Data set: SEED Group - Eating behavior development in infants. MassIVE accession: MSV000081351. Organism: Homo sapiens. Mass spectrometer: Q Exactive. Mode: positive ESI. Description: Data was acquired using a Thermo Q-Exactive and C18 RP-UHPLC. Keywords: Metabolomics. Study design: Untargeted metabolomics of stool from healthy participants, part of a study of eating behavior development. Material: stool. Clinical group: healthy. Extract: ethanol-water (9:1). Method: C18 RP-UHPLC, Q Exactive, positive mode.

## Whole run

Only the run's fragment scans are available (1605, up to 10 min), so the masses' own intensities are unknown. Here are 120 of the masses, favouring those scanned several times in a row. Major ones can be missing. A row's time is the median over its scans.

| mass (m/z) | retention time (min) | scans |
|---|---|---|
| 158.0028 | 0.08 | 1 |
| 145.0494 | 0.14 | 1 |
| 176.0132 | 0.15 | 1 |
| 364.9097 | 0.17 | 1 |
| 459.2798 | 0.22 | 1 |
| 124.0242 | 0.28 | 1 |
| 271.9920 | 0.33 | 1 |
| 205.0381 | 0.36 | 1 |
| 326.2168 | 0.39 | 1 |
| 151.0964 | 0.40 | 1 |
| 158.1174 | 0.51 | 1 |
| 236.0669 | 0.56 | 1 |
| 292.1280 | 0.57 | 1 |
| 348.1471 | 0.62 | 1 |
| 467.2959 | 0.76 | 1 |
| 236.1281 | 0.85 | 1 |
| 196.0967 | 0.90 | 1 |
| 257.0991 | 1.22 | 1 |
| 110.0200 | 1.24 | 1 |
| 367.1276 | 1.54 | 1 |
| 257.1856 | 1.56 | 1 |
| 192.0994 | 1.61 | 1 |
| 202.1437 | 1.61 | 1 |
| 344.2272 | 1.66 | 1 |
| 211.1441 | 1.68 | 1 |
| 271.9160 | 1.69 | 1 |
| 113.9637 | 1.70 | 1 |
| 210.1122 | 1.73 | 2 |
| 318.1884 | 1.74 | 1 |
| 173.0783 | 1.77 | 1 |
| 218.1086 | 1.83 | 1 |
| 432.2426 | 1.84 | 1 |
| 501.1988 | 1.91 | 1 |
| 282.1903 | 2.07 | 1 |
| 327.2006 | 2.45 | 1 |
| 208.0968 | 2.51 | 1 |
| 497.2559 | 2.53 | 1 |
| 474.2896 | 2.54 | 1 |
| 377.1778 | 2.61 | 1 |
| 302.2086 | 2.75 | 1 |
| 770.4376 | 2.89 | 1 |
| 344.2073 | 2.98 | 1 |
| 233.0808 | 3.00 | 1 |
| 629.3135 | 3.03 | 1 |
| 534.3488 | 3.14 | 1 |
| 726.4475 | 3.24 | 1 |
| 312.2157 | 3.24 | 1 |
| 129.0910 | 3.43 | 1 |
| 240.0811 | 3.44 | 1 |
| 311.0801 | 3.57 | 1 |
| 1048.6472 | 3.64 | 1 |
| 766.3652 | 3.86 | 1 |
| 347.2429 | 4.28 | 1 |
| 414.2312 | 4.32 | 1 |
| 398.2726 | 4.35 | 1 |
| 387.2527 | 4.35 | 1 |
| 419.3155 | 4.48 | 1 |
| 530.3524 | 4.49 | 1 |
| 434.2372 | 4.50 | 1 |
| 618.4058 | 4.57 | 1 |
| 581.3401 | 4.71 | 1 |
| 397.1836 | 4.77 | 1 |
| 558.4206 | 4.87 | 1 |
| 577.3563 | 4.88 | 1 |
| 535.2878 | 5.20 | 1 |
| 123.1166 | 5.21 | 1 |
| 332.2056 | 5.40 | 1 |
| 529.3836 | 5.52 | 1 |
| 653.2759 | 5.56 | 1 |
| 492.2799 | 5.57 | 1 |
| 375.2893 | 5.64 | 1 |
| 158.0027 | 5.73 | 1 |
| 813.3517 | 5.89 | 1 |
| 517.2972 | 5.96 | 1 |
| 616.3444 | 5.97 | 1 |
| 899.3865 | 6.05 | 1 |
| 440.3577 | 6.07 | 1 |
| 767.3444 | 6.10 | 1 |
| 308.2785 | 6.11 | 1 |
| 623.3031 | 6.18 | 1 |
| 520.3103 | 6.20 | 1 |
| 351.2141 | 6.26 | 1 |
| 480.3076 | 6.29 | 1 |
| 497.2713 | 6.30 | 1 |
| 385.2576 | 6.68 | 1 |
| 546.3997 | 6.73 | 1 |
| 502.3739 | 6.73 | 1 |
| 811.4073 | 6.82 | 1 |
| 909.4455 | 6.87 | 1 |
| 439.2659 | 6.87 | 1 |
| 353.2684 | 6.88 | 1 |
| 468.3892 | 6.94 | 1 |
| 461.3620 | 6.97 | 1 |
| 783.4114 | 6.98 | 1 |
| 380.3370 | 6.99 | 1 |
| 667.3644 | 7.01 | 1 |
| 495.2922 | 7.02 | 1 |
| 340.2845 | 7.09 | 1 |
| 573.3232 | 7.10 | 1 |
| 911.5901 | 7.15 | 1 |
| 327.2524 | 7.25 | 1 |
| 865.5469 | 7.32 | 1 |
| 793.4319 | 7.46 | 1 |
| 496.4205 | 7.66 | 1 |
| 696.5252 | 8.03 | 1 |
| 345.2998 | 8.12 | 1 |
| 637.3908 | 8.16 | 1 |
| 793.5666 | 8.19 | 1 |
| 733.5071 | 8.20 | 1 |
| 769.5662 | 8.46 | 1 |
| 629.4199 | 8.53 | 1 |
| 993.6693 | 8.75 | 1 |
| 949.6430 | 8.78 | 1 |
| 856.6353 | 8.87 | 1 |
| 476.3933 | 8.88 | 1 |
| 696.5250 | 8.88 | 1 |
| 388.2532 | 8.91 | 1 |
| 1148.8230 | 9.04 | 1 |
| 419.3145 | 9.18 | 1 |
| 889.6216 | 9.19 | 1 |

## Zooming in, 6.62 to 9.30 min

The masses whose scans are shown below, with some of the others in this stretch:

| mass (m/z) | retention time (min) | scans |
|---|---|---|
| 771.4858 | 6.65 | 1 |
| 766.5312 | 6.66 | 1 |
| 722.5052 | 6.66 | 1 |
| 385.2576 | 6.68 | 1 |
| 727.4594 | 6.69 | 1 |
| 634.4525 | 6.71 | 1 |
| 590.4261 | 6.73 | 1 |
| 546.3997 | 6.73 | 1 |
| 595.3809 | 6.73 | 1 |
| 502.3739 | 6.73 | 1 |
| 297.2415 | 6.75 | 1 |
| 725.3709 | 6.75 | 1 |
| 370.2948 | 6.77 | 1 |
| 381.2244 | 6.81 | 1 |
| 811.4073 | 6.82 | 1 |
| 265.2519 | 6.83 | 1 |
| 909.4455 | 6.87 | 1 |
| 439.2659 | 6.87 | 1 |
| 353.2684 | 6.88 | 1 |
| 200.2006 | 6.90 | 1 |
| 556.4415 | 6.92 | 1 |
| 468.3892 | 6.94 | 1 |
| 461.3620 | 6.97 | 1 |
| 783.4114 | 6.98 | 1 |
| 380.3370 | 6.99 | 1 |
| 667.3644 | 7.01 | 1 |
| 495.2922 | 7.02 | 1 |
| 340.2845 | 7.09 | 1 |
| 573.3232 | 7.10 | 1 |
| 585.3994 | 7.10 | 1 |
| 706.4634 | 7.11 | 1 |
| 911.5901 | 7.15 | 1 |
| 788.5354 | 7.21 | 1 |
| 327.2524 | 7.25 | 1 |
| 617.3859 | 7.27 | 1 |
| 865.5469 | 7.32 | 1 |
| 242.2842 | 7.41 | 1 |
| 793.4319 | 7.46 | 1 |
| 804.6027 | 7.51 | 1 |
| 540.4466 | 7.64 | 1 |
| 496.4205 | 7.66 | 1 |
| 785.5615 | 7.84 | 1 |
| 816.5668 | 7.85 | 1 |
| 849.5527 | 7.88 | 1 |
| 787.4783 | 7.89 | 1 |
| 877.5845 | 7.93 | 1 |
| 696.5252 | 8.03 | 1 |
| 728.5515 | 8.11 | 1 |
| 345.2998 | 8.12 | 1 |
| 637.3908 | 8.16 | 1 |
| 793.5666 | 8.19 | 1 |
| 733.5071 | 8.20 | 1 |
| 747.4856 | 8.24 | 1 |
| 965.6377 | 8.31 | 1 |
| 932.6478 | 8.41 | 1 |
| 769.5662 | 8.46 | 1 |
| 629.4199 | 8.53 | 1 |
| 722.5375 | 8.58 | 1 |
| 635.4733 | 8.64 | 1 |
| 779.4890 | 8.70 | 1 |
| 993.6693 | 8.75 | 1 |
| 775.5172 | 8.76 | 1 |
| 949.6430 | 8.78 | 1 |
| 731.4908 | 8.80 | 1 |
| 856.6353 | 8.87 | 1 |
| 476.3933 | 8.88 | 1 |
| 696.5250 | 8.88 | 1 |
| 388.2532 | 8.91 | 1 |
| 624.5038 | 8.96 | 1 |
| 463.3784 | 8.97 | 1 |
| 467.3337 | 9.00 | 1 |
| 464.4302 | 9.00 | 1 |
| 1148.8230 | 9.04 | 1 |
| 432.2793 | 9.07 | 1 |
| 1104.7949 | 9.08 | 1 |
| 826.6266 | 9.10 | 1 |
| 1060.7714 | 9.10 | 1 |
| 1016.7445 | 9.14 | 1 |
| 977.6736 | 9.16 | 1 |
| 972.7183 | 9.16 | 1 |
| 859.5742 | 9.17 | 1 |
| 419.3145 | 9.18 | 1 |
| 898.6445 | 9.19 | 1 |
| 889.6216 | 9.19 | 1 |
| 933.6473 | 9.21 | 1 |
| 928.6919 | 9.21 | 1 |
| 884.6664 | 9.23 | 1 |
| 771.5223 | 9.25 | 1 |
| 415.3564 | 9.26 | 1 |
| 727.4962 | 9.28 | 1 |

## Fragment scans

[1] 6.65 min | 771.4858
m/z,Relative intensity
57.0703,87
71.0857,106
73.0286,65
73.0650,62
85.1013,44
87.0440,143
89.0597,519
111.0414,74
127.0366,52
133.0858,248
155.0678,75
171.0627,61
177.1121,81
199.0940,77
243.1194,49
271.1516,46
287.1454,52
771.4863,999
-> C39H72NaO13+; most likely C39H72O13 as [M+Na]+. No structure assigned. Confidence 0.95.
Candidates for C39H72O13 [M+Na]+, with the chance of each: CCCCCCC(C)(C)c1ccc(OCCOCCOCCOCCOCCOCCOCCOCCOCCOCCOCCOCCO)cc1, p=0.14; CCCCCCCCCc1ccc(OCCOCCOCCOCCOCCOCCOCCOCCOCCOCCOCCOCCO)cc1, p=0.11; none of these, p=0.75

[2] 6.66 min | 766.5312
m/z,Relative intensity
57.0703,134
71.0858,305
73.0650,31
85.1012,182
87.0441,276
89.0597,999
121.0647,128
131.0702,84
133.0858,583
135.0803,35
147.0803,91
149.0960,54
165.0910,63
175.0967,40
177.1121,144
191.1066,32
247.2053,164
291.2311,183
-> Elutes with scan 1, and together they fit one molecule, C39H72O13, as [M+Na]+ there and [M+NH4]+ here. Tentatively CCCCCCCCCc1ccc(OCCOCCOCCOCCOCCOCCOCCOCCOCCOCCOCCOCCO)cc1 or a related isomer (C39H72O13, [M+NH4]+). Confidence 0.52.
Candidates for C39H72O13 [M+NH4]+, with the chance of each: CCCCCCCCCc1ccc(OCCOCCOCCOCCOCCOCCOCCOCCOCCOCCOCCOCCO)cc1, p=0.33; CCCCCCC(C)(C)c1ccc(OCCOCCOCCOCCOCCOCCOCCOCCOCCOCCOCCOCCO)cc1, p=0.04; none of these, p=0.63

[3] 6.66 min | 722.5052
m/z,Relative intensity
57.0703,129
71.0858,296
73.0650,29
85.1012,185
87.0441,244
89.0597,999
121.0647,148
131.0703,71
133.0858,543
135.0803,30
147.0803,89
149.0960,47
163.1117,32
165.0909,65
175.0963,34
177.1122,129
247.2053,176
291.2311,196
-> Tentatively CCCCCCCCCc1ccc(OCCOCCOCCOCCOCCOCCOCCOCCOCCOCCOCCO)cc1 or a related isomer (C37H68O12, [M+NH4]+). Confidence 0.53. Likely class: Phenol ethers.
Candidates for C37H68O12 [M+NH4]+, with the chance of each: CCCCCCCCCc1ccc(OCCOCCOCCOCCOCCOCCOCCOCCOCCOCCOCCO)cc1, p=0.37; CCCCCCC(C)(C)c1ccc(OCCOCCOCCOCCOCCOCCOCCOCCOCCOCCOCCO)cc1, p=0.11; CCC(C)CCC(CC)c1ccc(OCCOCCOCCOCCOCCOCCOCCOCCOCCOCCOCCO)cc1, p=0.06; none of these, p=0.46

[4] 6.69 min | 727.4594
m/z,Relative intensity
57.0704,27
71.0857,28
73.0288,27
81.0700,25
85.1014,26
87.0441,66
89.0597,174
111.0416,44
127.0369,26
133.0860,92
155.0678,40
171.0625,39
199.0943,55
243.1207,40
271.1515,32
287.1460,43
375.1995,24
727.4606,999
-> Elutes with scan 3, and the two masses fit one molecule, C37H68O12, as [M+NH4]+ there and [M+Na]+ here. The ion is then C37H68NaO12+.
Candidates for C37H68O12 [M+Na]+, with the chance of each: CCCCCCC(C)(C)c1ccc(OCCOCCOCCOCCOCCOCCOCCOCCOCCOCCOCCO)cc1, p=0.11; CCCCCCCCCc1ccc(OCCOCCOCCOCCOCCOCCOCCOCCOCCOCCOCCO)cc1, p=0.11; none of these, p=0.78

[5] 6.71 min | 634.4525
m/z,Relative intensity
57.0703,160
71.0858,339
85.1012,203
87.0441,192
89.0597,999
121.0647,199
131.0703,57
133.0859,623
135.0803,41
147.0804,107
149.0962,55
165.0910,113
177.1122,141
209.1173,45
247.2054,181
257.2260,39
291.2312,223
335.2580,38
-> Nonoxynol-9, C33H60O10, [M+NH4]+, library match (level 2). SMILES CCCCCCCCCc1ccc(OCCOCCOCCOCCOCCOCCOCCOCCOCCO)cc1

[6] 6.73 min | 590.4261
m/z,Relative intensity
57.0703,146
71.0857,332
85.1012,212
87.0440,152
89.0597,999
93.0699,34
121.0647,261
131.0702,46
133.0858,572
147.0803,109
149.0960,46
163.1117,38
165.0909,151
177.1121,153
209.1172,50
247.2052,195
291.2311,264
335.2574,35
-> Tentatively CCCCCCCCCc1ccc(OCCOCCOCCOCCOCCOCCOCCOCCO)cc1 or a related isomer (C31H56O9, [M+NH4]+). Confidence 0.52.
Candidates for C31H56O9 [M+NH4]+, with the chance of each: CCCCCCCCCc1ccc(OCCOCCOCCOCCOCCOCCOCCOCCO)cc1, p=0.30; CCCCCCC(C)(C)c1ccc(OCCOCCOCCOCCOCCOCCOCCOCCO)cc1, p=0.20; none of these, p=0.50

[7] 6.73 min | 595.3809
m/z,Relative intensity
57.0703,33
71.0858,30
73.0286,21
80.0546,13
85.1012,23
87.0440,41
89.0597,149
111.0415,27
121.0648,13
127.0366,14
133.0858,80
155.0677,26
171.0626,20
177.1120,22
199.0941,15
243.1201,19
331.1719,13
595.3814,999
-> Appears at about the same time as scan 6, and the two masses fit one molecule, C31H56O9, as [M+NH4]+ there and [M+Na]+ here. That would make the ion C31H56NaO9+.
Candidates for C31H56O9 [M+Na]+, with the chance of each: CCCCCCC(C)(C)c1ccc(OCCOCCOCCOCCOCCOCCOCCOCCO)cc1, p=0.20; CCCCCCCCCc1ccc(OCCOCCOCCOCCOCCOCCOCCOCCO)cc1, p=0.07; none of these, p=0.73

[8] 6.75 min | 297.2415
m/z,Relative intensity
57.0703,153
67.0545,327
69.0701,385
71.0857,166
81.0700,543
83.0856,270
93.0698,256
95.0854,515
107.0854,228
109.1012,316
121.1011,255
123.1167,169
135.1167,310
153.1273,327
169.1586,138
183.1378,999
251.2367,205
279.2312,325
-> The ion is C18H33O3+. Confidence 1.00.

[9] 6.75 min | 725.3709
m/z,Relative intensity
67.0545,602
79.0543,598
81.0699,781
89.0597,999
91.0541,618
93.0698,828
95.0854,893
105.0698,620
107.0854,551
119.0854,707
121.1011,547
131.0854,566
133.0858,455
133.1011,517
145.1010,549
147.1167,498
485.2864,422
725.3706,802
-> Ion C37H57O14+; neutral C37H56O14, RDBE 10; structure open.

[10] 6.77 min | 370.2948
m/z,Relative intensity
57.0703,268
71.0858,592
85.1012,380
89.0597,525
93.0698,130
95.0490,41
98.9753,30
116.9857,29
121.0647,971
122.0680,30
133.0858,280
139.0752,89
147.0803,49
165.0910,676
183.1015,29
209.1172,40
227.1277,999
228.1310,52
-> C21H40NO4+; most likely C21H36O4 as [M+NH4]+. No structure assigned. Confidence 0.97.
Candidates for C21H36O4 [M+NH4]+, with the chance of each: CCCCCCC(C)(C)c1ccc(OCCOCCOCCO)cc1, p=0.29; none of these, p=0.71

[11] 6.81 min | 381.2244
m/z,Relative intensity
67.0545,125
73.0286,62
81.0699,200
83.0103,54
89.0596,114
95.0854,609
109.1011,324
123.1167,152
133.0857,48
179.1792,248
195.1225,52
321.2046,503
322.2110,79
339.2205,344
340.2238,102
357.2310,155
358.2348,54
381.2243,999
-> C19H34NaO6+; most likely C19H34O6 as [M+Na]+. No structure assigned. Confidence 0.98.
Candidates for C19H34O6 [M+Na]+, with the chance of each: CCCCCCCCCCC(OC(C)=O)C(COC(C)=O)OC(C)=O (in silico), p=0.10; (8,10-diacetyloxy-5,7,9-trimethyldecyl) acetate, CC(=O)OCCCCC(C)CC(C)C(OC(C)=O)C(C)COC(C)=O, p=0.07; 2,2-bis(acetyloxymethyl)undecyl acetate, CCCCCCCCCC(COC(C)=O)(COC(C)=O)COC(C)=O, p=0.03; none of these, p=0.80

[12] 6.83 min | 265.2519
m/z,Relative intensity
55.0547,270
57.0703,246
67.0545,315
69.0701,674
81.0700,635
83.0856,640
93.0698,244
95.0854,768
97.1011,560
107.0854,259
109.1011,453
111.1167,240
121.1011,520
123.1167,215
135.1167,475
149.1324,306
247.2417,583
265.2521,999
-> The ion is C18H33O+. Confidence 1.00.

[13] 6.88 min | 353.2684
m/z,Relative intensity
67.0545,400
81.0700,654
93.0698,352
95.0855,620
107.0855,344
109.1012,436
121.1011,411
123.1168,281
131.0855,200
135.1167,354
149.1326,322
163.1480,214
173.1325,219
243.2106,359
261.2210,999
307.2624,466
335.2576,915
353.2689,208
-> A weak lead: MG 18:3, C21H36O4, [M+H]+. Confidence 0.50.

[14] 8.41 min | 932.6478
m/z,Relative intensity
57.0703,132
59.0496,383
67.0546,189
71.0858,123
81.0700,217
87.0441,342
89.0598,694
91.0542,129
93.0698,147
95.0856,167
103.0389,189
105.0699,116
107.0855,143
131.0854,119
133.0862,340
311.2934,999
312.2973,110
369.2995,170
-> C46H94NO17+; most likely C46H90O17 as [M+NH4]+. No structure assigned. Confidence 0.89.
Candidates for C46H90O17 [M+NH4]+, with the chance of each: CCCCCCCCCCCCCCCCCC(=O)OCCOCCOCCOCCOCCOCCOCCOCCOCCOCCOCCOCCOCCOCC(=O)O (in silico), p=0.19; none of these, p=0.81

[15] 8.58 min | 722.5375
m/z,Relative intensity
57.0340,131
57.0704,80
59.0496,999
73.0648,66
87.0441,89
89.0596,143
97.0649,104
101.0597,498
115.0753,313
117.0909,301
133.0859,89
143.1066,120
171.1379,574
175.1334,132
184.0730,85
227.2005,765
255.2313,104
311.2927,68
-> Tentative formulas, best first: C45H72NO6+ 0.10. Small ions: 101.0597 C5H9O2+, 97.0649 C6H9O+, 89.0596 C4H9O2+, 59.0496 C3H7O+, 57.0340 C3H5O+.

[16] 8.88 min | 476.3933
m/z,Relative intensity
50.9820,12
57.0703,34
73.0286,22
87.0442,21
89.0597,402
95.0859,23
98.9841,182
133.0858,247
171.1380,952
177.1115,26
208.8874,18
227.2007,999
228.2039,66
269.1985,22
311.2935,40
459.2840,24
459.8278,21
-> Tentatively 2-[2-(2-octanoyloxyethoxy)ethoxy]ethyl dodecanoate, CCCCCCCCCCCC(=O)OCCOCCOCCOC(=O)CCCCCCC or a related isomer (C26H50O6, [M+NH4]+). Confidence 0.56. Likely class: Fatty Acyls.

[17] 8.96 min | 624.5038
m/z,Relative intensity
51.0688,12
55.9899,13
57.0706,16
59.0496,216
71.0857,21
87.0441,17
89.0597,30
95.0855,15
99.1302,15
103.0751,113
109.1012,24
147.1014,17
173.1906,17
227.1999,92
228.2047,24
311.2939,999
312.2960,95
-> Tentatively CCCCCCCCCCCCCCCCCC(=O)OCCOCCOCCOCCOCCOCCOCCOC or a related isomer (C33H66O9, [M+NH4]+). Confidence 0.69.

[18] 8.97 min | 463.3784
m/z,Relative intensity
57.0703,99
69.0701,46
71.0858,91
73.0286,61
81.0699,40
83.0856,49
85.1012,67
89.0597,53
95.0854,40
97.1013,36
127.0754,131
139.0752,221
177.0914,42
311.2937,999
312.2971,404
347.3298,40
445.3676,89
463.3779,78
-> C29H51O4+; most likely C29H50O4 as [M+H]+. No structure assigned. Confidence 0.71.

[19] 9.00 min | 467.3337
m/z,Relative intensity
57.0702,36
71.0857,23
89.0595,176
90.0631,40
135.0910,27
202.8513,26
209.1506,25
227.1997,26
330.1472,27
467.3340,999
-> Small ions: 135.0910 C8H11N2+, 89.0595 C4H9O2+, 71.0857 C5H11+, 57.0702 C4H9+. Commonly read as 89.0595 (polyethylene glycol unit), though other structures fit.

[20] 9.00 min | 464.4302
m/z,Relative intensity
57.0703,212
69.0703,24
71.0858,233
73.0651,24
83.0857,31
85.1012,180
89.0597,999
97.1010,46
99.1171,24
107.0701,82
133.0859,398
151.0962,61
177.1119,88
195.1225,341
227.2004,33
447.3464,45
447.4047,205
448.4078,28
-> Tentatively 2-[2-[2-(2-octadecoxyethoxy)ethoxy]ethoxy]ethanol, CCCCCCCCCCCCCCCCCCOCCOCCOCCOCCO or a related isomer (C26H54O5, [M+NH4]+). Confidence 0.68.

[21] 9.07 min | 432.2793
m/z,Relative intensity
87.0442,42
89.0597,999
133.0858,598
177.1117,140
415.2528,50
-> Likely Nonaethylene glycol, OCCOCCOCCOCCOCCOCCOCCOCCOCCO (C18H38O10, [M+NH4]+). Confidence 0.88.
Candidates for C18H38O10 [M+NH4]+, with the chance of each: Nonaethylene glycol, OCCOCCOCCOCCOCCOCCOCCOCCOCCO, p=0.88; none of these, p=0.12

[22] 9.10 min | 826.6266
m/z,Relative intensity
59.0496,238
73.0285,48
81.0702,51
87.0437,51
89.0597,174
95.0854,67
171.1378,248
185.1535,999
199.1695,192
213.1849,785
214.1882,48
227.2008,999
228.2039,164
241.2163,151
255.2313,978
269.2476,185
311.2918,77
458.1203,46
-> Small ions: 95.0854 C7H11+, 89.0597 C4H9O2+, 87.0437 C4H7O2+, 81.0702 C6H9+, 59.0496 C3H7O+. Commonly read as 89.0597 (polyethylene glycol unit), though other structures fit.

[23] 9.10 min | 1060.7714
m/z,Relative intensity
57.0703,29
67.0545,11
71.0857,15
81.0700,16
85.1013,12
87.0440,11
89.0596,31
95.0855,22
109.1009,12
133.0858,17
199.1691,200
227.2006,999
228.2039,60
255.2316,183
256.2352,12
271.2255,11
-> C54H110NO18+; most likely C54H106O18 as [M+NH4]+. No structure assigned. Confidence 0.75.
Candidates for C54H106O18 [M+NH4]+, with the chance of each: CCCCCCCCCCCC(=O)OCCOCCOCCOCCOCCOCCOCCOCCOCCOCCOCCOCCOCCOCCOCCOC(=O)CCCCCCCCCCC (in silico), p=0.12; CCCCCCCCCCCCCC(=O)OCCOCCOCCOCCOCCOCCOCCOCCOCCOCCOCCOCCOCCOCCOCCOC(=O)CCCCCCCCC (in silico), p=0.05; none of these, p=0.83

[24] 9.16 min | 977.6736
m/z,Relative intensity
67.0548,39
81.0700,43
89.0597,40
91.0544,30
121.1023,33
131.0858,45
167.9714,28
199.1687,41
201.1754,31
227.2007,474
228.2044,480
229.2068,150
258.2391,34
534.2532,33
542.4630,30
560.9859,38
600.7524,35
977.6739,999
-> Ion formula probably C50H98NaO16+.

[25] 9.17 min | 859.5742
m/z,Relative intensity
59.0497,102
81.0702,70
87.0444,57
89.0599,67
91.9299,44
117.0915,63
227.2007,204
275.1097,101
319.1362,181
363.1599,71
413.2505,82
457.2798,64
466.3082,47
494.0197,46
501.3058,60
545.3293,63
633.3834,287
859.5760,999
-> Small ions: 117.0915 C6H13O2+, 89.0599 C4H9O2+, 87.0444 C4H7O2+, 81.0702 C6H9+, 59.0497 C3H7O+. Commonly read as 89.0599 (polyethylene glycol unit), though other structures fit.

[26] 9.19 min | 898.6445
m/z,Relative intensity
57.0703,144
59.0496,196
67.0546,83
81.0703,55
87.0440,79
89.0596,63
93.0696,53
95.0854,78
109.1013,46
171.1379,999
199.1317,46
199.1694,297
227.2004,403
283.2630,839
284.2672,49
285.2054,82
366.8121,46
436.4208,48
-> Small ions: 95.0854 C7H11+, 87.0440 C4H7O2+, 67.0546 C5H7+, 59.0496 C3H7O+, 57.0703 C4H9+.

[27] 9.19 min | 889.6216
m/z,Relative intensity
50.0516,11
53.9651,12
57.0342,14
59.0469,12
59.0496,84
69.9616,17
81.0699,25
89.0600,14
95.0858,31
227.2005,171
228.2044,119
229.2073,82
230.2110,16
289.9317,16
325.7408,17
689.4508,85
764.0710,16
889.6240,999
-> Tentatively CCCCCCCCCCCC(=O)OCCOCCOCCOCCOCCOCCOCCOCCOCCOCCOCCOC(=O)CCCCCCCCCCC or a related isomer (C46H90O14, [M+Na]+). Confidence 0.64. Likely class: Glycerolipids.

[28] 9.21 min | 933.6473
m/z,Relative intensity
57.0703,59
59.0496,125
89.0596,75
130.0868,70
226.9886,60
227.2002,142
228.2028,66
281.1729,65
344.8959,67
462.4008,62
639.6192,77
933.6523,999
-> Tentatively CCCCCCCCCCCC(=O)OCCOCCOCCOCCOCCOCCOCCOCCOCCOCCOCCOCCOC(=O)CCCCCCCCCCC or a related isomer (C48H94O15, [M+Na]+). This scan alone may not settle the call. Confidence 0.61.

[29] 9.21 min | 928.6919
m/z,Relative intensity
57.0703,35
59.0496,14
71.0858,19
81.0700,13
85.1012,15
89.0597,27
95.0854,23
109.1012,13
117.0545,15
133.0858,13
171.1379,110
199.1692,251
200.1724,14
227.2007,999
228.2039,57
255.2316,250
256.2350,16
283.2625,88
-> Elutes with scan 28, and together they fit one molecule, C48H94O15, as [M+Na]+ there and [M+NH4]+ here. Tentatively CCCCCCCCCCCC(=O)OCCOCCOCCOCCOCCOCCOCCOCCOCCOCCOCCOCCOC(=O)CCCCCCCCCCC or a related isomer (C48H94O15, [M+NH4]+). Confidence 0.54.

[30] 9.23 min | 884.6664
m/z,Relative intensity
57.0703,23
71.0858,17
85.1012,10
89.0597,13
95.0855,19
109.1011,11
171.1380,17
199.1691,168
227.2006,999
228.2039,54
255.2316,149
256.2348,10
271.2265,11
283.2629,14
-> Appears at about the same time as scan 27, and the two masses fit one molecule, C46H90O14, as [M+Na]+ there and [M+NH4]+ here. So this ion is probably C46H94NO14+.

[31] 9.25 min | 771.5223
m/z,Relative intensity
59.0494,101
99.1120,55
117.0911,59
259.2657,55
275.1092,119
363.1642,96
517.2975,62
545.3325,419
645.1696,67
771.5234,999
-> Ion formula probably C40H76NaO12+. Confidence 0.66.

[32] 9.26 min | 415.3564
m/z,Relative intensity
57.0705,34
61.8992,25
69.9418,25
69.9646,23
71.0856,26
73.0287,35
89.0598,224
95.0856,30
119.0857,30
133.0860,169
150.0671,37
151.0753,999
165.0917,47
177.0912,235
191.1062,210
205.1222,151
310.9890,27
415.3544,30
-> Ion formula probably C28H47O2+. This scan alone may not settle the call. Confidence 0.73.
Candidates for C28H46O2 [M+H]+, with the chance of each: CC(C)=CCCC(C)CCCC(C)CCCC1(C)CCc2c(C)c(O)cc(C)c2O1, p=0.13; CC(=CCCC1(C)CCc2cc(O)c(C)c(C)c2O1)CCCC(C)CCCC(C)C, p=0.12; none of these, p=0.75

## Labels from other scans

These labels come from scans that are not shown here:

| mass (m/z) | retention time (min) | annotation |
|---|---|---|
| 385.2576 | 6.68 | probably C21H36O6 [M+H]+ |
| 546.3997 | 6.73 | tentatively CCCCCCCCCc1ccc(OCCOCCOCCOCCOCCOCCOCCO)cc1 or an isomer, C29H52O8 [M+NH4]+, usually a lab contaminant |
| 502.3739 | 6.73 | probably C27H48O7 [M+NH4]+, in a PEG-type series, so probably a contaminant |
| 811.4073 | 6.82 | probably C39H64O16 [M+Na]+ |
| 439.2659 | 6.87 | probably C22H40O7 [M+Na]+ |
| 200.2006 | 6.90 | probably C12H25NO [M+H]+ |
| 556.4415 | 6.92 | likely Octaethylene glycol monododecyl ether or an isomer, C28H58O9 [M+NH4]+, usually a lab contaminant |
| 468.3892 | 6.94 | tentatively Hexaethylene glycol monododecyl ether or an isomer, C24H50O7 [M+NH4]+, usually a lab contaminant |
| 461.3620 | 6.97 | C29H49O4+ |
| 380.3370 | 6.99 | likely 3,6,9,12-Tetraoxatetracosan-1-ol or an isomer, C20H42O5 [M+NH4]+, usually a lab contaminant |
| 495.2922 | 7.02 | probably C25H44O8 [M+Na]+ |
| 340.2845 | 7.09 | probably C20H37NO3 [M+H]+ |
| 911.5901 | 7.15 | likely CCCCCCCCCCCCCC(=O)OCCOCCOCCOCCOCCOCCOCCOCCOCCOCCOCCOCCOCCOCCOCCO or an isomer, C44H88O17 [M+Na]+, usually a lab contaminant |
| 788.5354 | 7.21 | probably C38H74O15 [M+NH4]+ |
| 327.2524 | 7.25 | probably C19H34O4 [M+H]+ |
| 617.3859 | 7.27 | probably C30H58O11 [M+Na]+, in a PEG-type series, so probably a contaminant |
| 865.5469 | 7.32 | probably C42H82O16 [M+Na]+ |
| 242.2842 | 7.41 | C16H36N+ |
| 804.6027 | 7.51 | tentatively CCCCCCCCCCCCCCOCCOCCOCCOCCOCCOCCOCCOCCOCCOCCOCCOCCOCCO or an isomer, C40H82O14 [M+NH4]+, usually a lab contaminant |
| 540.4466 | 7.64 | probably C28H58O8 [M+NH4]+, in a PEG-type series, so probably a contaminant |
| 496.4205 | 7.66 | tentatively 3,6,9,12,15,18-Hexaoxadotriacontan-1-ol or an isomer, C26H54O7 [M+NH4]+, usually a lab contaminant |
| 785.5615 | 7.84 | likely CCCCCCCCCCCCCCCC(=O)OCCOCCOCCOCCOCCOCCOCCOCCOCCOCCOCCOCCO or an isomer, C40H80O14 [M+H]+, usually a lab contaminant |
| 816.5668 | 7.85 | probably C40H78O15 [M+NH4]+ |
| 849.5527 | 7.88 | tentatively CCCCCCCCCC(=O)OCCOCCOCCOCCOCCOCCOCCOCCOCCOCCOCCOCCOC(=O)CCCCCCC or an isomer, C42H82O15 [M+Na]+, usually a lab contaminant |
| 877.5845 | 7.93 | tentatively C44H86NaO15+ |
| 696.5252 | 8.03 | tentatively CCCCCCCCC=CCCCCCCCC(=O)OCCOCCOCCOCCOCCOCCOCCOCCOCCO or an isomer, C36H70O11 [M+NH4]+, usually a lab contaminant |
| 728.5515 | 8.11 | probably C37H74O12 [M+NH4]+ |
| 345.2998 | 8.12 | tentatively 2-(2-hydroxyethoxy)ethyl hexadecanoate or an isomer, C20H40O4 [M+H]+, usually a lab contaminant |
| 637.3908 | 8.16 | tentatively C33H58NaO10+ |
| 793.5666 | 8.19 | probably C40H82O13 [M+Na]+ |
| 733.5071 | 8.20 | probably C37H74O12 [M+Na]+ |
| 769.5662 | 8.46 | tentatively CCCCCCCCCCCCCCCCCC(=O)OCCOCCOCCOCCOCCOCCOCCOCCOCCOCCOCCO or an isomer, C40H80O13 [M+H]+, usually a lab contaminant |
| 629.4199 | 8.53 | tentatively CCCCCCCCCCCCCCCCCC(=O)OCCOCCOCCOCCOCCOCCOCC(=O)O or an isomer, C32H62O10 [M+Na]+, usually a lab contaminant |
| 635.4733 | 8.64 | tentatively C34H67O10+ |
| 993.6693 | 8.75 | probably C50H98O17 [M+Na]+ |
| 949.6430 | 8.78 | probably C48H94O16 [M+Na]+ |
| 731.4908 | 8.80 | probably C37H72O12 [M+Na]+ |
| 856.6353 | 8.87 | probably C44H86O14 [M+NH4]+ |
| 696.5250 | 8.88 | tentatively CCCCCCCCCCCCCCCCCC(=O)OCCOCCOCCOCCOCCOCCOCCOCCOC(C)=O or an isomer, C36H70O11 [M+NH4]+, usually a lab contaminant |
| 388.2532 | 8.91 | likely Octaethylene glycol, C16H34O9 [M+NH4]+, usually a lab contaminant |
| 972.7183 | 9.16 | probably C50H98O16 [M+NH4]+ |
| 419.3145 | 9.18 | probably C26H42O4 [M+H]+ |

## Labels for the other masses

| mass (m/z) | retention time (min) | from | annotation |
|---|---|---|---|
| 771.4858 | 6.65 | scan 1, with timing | probably [M+Na]+ of the molecule that gives 766.5312 (C39H72O13), usually a lab contaminant |
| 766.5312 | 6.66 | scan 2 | tentatively CCCCCCCCCc1ccc(OCCOCCOCCOCCOCCOCCOCCOCCOCCOCCOCCOCCO)cc1 or an isomer, C39H72O13 [M+NH4]+, usually a lab contaminant |
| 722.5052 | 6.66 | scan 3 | tentatively CCCCCCCCCc1ccc(OCCOCCOCCOCCOCCOCCOCCOCCOCCOCCOCCO)cc1 or an isomer, C37H68O12 [M+NH4]+, usually a lab contaminant |
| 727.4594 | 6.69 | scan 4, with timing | probably [M+Na]+ of the molecule that gives 722.5052 (C37H68O12), usually a lab contaminant |
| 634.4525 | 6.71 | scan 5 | putatively Nonoxynol-9, C33H60O10 [M+NH4]+, usually a lab contaminant |
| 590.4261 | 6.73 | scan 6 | tentatively CCCCCCCCCc1ccc(OCCOCCOCCOCCOCCOCCOCCOCCO)cc1 or an isomer, C31H56O9 [M+NH4]+, usually a lab contaminant |
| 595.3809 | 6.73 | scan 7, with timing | probably [M+Na]+ of the molecule that gives 590.4261 (tentatively CCCCCCCCCc1ccc(OCCOCCOCCOCCOCCOCCOCCOCCO)cc1 or an isomer), usually a lab contaminant |
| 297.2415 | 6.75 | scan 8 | C18H33O3+ |
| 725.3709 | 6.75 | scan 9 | C37H57O14+ |
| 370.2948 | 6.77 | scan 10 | probably C21H36O4 [M+NH4]+, in a PEG-type series, so probably a contaminant |
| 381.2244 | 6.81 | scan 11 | probably C19H34O6 [M+Na]+ |
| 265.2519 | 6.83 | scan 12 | C18H33O+ |
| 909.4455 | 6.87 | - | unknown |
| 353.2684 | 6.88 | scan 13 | tentatively MG 18:3, C21H36O4 [M+H]+ |
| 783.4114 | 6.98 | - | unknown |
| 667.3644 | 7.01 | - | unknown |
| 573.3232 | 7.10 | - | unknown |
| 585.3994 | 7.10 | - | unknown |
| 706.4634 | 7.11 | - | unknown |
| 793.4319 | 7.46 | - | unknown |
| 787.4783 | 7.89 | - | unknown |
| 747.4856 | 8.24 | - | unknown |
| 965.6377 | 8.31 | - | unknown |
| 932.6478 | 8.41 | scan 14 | probably C46H90O17 [M+NH4]+ |
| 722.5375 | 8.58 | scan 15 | unknown |
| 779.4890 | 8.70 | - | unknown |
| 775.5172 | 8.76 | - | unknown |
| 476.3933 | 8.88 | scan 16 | tentatively 2-[2-(2-octanoyloxyethoxy)ethoxy]ethyl dodecanoate or an isomer, C26H50O6 [M+NH4]+, usually a lab contaminant |
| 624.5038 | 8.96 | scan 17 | tentatively CCCCCCCCCCCCCCCCCC(=O)OCCOCCOCCOCCOCCOCCOCCOC or an isomer, C33H66O9 [M+NH4]+, usually a lab contaminant |
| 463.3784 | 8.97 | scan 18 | probably C29H50O4 [M+H]+ |
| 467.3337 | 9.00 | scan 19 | unknown |
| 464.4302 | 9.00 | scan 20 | tentatively 2-[2-[2-(2-octadecoxyethoxy)ethoxy]ethoxy]ethanol or an isomer, C26H54O5 [M+NH4]+, usually a lab contaminant |
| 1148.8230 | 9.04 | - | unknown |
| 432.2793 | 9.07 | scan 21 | likely Nonaethylene glycol, C18H38O10 [M+NH4]+, usually a lab contaminant |
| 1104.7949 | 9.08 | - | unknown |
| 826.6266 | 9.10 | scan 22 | unknown |
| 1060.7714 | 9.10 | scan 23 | probably C54H106O18 [M+NH4]+ |
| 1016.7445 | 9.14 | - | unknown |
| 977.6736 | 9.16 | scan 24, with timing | probably [M+Na]+ of the molecule that gives 972.7183 (C50H98O16) |
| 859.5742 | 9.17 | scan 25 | unknown |
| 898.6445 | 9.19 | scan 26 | unknown |
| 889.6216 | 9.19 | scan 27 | tentatively CCCCCCCCCCCC(=O)OCCOCCOCCOCCOCCOCCOCCOCCOCCOCCOCCOC(=O)CCCCCCCCCCC or an isomer, C46H90O14 [M+Na]+, usually a lab contaminant |
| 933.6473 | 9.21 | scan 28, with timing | probably [M+Na]+ of the molecule that gives 928.6919 (C48H94O15), usually a lab contaminant |
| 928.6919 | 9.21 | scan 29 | tentatively CCCCCCCCCCCC(=O)OCCOCCOCCOCCOCCOCCOCCOCCOCCOCCOCCOCCOC(=O)CCCCCCCCCCC or an isomer, C48H94O15 [M+NH4]+, usually a lab contaminant |
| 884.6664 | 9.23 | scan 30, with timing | probably [M+NH4]+ of the molecule that gives 889.6216 (C46H90O14), usually a lab contaminant |
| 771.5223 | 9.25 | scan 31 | tentatively C40H76NaO12+ |
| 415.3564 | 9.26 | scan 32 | tentatively C28H47O2+ |
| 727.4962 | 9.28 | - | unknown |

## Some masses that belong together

- At 6.66 min, 2 masses probably come from one molecule, tentatively CCCCCCCCCc1ccc(OCCOCCOCCOCCOCCOCCOCCOCCOCCOCCOCCOCCO)cc1 or an isomer (C39H72O13), usually a lab contaminant: 766.5312 [M+NH4]+ and 771.4858 [M+Na]+.
- At 6.66 min, 2 masses probably come from one molecule, tentatively CCCCCCCCCc1ccc(OCCOCCOCCOCCOCCOCCOCCOCCOCCOCCOCCO)cc1 or an isomer (C37H68O12), usually a lab contaminant: 722.5052 [M+NH4]+ and 727.4594 [M+Na]+.
- At 6.73 min, 2 masses probably come from one molecule, tentatively CCCCCCCCCc1ccc(OCCOCCOCCOCCOCCOCCOCCOCCO)cc1 or an isomer (C31H56O9), usually a lab contaminant: 590.4261 [M+NH4]+ and 595.3809 [M+Na]+.
- At 9.16 min, 2 masses probably come from one molecule, C50H98O16: 972.7183 [M+NH4]+ and 977.6736 [M+Na]+.
- At 9.19 min, 2 masses probably come from one molecule, tentatively CCCCCCCCCCCC(=O)OCCOCCOCCOCCOCCOCCOCCOCCOCCOCCOCCOC(=O)CCCCCCCCCCC or an isomer (C46H90O14), usually a lab contaminant: 889.6216 [M+Na]+ and 884.6664 [M+NH4]+.
- At 9.21 min, 2 masses probably come from one molecule, tentatively CCCCCCCCCCCC(=O)OCCOCCOCCOCCOCCOCCOCCOCCOCCOCCOCCOCCOC(=O)CCCCCCCCCCC or an isomer (C48H94O15), usually a lab contaminant: 928.6919 [M+NH4]+ and 933.6473 [M+Na]+.